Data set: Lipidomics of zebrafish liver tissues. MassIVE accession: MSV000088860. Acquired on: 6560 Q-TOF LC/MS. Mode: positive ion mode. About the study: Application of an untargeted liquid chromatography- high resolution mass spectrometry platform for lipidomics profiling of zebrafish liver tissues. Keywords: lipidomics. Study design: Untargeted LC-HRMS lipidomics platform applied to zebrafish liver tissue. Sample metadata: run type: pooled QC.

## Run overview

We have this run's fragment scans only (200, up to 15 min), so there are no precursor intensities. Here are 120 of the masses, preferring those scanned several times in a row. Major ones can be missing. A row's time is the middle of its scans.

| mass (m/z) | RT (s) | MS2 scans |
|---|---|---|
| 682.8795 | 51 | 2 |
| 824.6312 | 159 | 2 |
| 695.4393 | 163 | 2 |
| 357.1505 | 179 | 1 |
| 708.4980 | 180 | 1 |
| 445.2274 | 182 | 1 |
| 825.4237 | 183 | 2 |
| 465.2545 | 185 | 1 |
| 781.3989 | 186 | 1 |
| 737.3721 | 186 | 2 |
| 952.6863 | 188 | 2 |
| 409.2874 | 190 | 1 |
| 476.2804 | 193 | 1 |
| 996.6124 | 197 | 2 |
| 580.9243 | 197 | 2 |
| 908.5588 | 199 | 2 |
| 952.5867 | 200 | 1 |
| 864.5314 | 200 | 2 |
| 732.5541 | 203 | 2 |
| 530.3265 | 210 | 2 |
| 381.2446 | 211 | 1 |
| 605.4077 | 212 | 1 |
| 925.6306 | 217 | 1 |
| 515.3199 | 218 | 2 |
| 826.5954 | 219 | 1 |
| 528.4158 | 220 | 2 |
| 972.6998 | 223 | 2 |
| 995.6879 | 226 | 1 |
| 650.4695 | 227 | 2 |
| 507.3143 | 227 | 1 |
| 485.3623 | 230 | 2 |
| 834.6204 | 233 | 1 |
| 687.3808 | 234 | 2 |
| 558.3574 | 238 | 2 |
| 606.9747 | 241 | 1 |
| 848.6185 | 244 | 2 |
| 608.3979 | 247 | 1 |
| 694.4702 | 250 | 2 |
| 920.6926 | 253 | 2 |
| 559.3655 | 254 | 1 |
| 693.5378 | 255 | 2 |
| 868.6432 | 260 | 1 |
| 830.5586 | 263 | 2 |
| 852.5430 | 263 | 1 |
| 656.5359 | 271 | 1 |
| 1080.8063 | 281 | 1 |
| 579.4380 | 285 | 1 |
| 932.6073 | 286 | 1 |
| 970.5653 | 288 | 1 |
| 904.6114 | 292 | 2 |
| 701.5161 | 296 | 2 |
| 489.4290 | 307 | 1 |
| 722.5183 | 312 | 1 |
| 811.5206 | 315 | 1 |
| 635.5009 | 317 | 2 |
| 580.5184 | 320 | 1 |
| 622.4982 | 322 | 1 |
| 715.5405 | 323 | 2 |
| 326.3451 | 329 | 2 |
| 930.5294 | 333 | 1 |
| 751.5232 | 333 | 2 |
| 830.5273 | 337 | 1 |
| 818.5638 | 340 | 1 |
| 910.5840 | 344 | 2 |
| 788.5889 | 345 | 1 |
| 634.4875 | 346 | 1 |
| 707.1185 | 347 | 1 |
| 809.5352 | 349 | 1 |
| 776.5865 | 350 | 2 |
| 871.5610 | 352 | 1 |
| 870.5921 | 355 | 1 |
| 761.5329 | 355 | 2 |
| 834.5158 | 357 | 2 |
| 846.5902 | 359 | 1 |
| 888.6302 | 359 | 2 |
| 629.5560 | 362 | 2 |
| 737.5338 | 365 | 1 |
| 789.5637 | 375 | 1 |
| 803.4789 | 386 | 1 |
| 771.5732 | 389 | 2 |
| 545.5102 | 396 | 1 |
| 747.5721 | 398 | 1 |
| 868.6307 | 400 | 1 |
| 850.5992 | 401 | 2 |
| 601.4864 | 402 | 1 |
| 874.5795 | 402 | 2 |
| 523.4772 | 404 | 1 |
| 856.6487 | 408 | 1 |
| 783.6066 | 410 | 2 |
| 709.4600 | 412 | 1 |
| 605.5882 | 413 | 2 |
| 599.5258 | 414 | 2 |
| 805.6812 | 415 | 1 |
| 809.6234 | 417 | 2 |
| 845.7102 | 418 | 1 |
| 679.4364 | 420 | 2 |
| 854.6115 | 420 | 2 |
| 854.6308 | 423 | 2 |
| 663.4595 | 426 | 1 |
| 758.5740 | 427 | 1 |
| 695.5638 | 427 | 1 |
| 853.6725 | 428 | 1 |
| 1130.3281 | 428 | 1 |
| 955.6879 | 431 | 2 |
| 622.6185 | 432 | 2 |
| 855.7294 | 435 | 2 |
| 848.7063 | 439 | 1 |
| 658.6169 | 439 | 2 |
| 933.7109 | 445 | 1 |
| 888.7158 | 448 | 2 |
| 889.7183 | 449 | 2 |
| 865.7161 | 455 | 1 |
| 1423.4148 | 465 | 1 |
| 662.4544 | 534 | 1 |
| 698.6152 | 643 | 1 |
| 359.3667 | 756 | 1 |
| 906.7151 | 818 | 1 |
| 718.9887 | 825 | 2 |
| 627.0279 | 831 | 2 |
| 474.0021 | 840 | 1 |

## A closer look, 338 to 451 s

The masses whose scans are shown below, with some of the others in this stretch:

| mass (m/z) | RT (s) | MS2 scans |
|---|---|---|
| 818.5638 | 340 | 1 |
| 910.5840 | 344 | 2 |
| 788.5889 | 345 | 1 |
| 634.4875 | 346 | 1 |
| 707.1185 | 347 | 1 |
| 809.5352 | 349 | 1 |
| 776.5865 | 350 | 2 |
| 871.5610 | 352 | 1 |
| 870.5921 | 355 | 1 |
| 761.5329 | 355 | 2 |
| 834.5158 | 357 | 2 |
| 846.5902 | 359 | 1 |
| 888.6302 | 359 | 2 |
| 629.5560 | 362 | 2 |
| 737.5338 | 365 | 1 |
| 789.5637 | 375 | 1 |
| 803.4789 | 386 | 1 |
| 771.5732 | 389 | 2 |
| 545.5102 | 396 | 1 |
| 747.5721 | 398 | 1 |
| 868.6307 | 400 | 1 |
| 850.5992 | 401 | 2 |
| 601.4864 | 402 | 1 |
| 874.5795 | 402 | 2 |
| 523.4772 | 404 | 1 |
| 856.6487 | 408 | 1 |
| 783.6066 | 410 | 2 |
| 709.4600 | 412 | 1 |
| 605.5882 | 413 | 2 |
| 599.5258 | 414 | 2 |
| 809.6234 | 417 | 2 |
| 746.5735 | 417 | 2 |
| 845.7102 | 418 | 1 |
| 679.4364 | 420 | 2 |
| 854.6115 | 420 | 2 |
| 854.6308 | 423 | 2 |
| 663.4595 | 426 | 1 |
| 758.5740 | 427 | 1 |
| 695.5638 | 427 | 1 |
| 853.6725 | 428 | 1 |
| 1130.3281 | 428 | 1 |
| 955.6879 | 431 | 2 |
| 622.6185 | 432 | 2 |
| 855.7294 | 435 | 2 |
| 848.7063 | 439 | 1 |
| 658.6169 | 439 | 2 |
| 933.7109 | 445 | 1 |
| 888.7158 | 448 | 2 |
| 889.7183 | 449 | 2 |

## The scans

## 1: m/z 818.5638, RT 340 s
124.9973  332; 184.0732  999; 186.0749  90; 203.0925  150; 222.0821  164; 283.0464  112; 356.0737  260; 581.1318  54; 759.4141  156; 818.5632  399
Best ion formula, uncertain: C43H81NO11P+. Confidence 0.63.
Peak formulas, by exact mass:
184.0732 C5H15NO4P+
203.0925 C9H15O5+

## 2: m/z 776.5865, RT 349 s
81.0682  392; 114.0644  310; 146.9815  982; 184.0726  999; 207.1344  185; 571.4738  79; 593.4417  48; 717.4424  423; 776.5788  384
Best ion formula, uncertain: C42H83NO9P+. Much of the strong signal is not assigned to this ion.

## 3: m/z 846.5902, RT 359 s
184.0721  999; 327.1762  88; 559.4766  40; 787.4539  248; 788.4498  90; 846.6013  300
Tentatively CCCCCCCCCCCCCCCCC(=O)OC(COC(=O)CCCCCCC1C(O)CC(=O)C1C=CC(O)CCCCC)COP(=O)([O-])OCC[N+](C)(C)C or a related isomer (C45H84NO11P, [M+H]+). Confidence 0.51.
Peak formulas, by exact mass:
184.0721 C5H15NO4P+
327.1762 C24H23O+

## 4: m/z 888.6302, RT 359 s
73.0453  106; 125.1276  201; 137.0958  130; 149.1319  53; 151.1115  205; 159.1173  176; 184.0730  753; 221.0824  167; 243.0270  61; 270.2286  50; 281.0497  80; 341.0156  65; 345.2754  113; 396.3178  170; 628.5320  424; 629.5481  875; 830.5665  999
Fragments with one fitting formula: 159.1173 C12H15+, 149.1319 C11H17+.

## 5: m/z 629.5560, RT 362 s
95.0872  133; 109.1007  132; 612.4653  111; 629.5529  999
Best ion formula, uncertain: C41H73O4+.

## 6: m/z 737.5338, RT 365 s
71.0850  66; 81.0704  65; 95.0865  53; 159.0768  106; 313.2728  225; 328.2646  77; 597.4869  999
Fragments with one fitting formula: 95.0865 C7H11+, 81.0704 C6H9+, 71.0850 C5H11+.

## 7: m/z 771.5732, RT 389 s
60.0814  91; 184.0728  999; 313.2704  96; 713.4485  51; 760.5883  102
Best ion formula, uncertain: C42H80N2O8P+. Confidence 0.63.
Peak formulas, by exact mass:
60.0814 C3H10N+
184.0728 C5H15NO4P+

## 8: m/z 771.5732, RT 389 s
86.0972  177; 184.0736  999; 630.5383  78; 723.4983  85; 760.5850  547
Ion C42H80N2O8P+, likely [M+NH4]+ of C42H76NO8P; structure open. Confidence 0.81. Likely class: Glycerophospholipids.
Peak formulas, by exact mass:
86.0972 C5H12N+
184.0736 C5H15NO4P+

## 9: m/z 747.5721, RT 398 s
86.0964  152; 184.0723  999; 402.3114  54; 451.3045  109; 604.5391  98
Fragments with one fitting formula: 86.0964 C5H12N+. Tentative formulas, best first: C40H80N2O8P+ 0.32.

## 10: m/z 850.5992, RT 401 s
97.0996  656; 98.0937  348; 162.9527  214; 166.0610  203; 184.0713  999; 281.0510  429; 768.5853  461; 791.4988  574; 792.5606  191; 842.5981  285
Best ion formula, uncertain: C48H85NO9P+. A better scan would help confirm this.

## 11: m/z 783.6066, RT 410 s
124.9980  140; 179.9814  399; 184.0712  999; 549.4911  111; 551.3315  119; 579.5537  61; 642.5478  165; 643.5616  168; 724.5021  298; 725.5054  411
Best ion formula, uncertain: C44H84N2O7P+.

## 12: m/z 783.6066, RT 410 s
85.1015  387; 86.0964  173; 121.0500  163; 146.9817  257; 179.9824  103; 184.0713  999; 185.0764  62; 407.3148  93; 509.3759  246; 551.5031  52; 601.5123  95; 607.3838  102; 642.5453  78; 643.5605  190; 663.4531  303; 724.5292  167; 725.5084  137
Best ion formula, uncertain: C44H84N2O7P+.

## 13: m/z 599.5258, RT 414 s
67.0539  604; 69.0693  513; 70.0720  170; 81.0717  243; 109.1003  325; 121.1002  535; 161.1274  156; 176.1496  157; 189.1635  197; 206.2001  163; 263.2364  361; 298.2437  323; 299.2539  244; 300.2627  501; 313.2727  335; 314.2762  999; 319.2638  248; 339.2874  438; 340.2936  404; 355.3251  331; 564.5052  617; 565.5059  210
Fragments with one fitting formula: 69.0693 C5H9+, 67.0539 C5H7+.

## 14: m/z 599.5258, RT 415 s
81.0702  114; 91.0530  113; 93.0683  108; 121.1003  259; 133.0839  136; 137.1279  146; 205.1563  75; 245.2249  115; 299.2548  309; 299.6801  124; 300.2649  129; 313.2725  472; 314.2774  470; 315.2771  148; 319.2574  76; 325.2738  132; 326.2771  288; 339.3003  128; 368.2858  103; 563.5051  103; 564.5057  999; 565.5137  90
Fragments with one fitting formula: 121.1003 C9H13+, 81.0702 C6H9+.

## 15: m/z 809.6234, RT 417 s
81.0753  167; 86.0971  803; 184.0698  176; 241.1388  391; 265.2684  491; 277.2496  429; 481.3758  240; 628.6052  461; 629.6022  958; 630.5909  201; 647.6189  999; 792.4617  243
Best ion formula, uncertain: C46H86N2O7P+. A better scan would help confirm this. Confidence 0.75.
Peak formulas, by exact mass:
86.0971 C5H12N+
277.2496 C14H33N2O3+
481.3758 C24H54N2O5P+
628.6052 C42H78NO2+

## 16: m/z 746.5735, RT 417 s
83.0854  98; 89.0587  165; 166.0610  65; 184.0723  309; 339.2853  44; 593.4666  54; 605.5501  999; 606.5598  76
The ion is C41H81NO8P+. Confidence 1.00. Likely class: Glycerophospholipids.
Peak formulas, by exact mass:
83.0854 C6H11+
184.0723 C5H15NO4P+
605.5501 C39H73O4+
606.5598 C35H77NO4P+

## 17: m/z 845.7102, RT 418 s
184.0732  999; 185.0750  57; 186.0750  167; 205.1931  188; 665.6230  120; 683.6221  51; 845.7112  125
The ion is C48H98N2O7P+. Confidence 0.98.
Peak formulas, by exact mass:
184.0732 C5H15NO4P+
665.6230 C46H81O2+
845.7112 C48H98N2O7P+ precursor

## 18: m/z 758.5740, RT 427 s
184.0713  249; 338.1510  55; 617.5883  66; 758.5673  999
The ion is C42H81NO8P+. A better scan would help confirm this.

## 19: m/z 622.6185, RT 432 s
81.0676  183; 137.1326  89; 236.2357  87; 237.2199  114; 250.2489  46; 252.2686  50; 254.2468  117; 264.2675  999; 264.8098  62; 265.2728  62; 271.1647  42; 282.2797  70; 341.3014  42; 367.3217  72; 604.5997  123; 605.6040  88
[M+H]+ of Cer 18:1;O2/22:0, C40H79NO3 (rule-based lipid annotation).
Peak formulas, by exact mass:
137.1326 C10H17+
236.2357 C16H30N+
237.2199 C16H29O+
252.2686 C17H34N+
254.2468 C16H32NO+
264.2675 C18H34N+
282.2797 C18H36NO+
367.3217 C23H43O3+
604.5997 C40H78NO2+

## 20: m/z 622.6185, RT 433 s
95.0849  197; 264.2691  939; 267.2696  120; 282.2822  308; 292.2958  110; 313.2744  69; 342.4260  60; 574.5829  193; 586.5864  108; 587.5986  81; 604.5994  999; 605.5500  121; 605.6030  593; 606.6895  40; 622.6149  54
A weak lead: Cer 40:1;O2, C40H79NO3, [M+H]+. A better scan would help confirm this. Confidence 0.51.
Peak formulas, by exact mass:
95.0849 C7H11+
264.2691 C18H34N+
267.2696 C18H35O+
313.2744 C19H37O3+
604.5994 C40H78NO2+
622.6149 C40H80NO3+ precursor

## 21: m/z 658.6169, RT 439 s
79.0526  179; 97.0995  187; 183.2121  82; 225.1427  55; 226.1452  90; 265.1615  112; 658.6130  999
Best ion formula, uncertain: C43H80NO3+. A better scan would help confirm this.

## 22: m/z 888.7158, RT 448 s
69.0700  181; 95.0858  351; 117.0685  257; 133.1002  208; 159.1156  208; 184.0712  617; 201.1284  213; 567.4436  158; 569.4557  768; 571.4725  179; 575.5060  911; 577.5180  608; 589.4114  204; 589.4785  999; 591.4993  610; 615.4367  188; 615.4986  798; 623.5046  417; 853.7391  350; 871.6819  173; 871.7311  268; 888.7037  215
The ion is best explained as C57H94NO6+.
Peak formulas, by exact mass:
69.0700 C5H9+
95.0858 C7H11+
133.1002 C10H13+
159.1156 C12H15+
201.1284 C14H17O+
569.4557 C37H61O4+
571.4725 C37H63O4+
577.5180 C37H69O4+
589.4114 C38H55NO4+•
589.4785 C37H65O5+
591.4993 C37H67O5+
615.4367 C41H59O4+
615.4986 C39H67O5+
623.5046 C41H67O4+
871.6819 C57H91O6+
888.7037 C57H94NO6+ precursor

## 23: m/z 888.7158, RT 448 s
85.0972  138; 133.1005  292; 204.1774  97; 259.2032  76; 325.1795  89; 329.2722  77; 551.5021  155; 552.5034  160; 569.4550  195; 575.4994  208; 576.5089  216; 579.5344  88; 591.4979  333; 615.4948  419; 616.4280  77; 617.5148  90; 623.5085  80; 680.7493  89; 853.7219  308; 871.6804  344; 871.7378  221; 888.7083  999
Best ion formula, uncertain: C57H94NO6+.
Peak formulas, by exact mass:
133.1005 C10H13+
325.1795 C21H25O3+
329.2722 C22H35NO+•
551.5021 C35H67O4+
569.4550 C37H61O4+
575.4994 C37H67O4+
576.5089 C37H68O4+•
579.5344 C37H71O4+
591.4979 C37H67O5+
615.4948 C39H67O5+
617.5148 C39H69O5+
871.6804 C57H91O6+
888.7083 C57H94NO6+ precursor

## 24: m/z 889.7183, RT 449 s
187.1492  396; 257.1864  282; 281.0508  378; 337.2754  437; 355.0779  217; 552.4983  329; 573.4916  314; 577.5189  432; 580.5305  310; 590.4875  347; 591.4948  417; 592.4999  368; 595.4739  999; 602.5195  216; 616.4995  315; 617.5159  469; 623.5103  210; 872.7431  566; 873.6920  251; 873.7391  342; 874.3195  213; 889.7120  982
Best ion formula, uncertain: C57H94NO6+. What was isolated is the M+1 isotope of that ion. Confidence 0.78.

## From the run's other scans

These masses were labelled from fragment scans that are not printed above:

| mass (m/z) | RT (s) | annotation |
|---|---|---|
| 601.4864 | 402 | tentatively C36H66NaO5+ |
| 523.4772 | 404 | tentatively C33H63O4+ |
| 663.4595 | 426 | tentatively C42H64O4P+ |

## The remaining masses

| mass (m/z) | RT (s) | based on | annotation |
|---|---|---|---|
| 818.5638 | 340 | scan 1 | tentatively C43H81NO11P+ |
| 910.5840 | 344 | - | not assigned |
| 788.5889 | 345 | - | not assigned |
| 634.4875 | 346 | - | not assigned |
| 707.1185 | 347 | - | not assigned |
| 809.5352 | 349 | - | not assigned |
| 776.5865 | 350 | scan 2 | tentatively C42H83NO9P+ (the spectrum may be mixed) |
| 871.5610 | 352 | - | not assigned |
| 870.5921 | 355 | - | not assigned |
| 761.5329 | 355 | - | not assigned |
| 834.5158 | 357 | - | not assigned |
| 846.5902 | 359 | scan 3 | tentatively CCCCCCCCCCCCCCCCC(=O)OC(COC(=O)CCCCCCC1C(O)CC(=O)C1C=CC(O)CCCCC)COP(=O)([O-])OCC[N+](C)(C)C or an isomer, C45H84NO11P [M+H]+ |
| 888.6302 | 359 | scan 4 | not assigned |
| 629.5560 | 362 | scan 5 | tentatively C41H73O4+ |
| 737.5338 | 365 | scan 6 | not assigned |
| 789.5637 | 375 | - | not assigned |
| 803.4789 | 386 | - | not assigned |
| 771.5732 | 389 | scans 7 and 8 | probably C42H76NO8P [M+NH4]+ |
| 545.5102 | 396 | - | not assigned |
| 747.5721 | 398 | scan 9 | not assigned |
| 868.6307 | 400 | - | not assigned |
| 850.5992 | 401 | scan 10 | tentatively C48H85NO9P+ |
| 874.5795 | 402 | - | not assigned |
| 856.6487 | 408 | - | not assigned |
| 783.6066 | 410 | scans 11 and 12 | tentatively C44H84N2O7P+ |
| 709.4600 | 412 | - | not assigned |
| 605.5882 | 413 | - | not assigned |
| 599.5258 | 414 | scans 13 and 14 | not assigned |
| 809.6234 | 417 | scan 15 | tentatively C46H86N2O7P+ |
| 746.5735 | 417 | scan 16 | C41H81NO8P+ |
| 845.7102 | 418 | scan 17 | C48H98N2O7P+ |
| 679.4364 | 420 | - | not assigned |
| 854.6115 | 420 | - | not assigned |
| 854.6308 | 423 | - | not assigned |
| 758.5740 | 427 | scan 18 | probably C42H81NO8P+ |
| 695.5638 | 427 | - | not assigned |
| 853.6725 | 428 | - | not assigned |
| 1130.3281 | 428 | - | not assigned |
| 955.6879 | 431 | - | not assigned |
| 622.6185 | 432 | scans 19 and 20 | Cer 18:1;O2/22:0, C40H79NO3 [M+H]+ |
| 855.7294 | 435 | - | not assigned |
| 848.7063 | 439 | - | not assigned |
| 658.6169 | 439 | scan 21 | tentatively C43H80NO3+ |
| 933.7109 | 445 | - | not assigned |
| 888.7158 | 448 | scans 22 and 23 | C57H94NO6+ |
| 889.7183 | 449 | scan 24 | perhaps an isotope peak of C57H94NO6+ |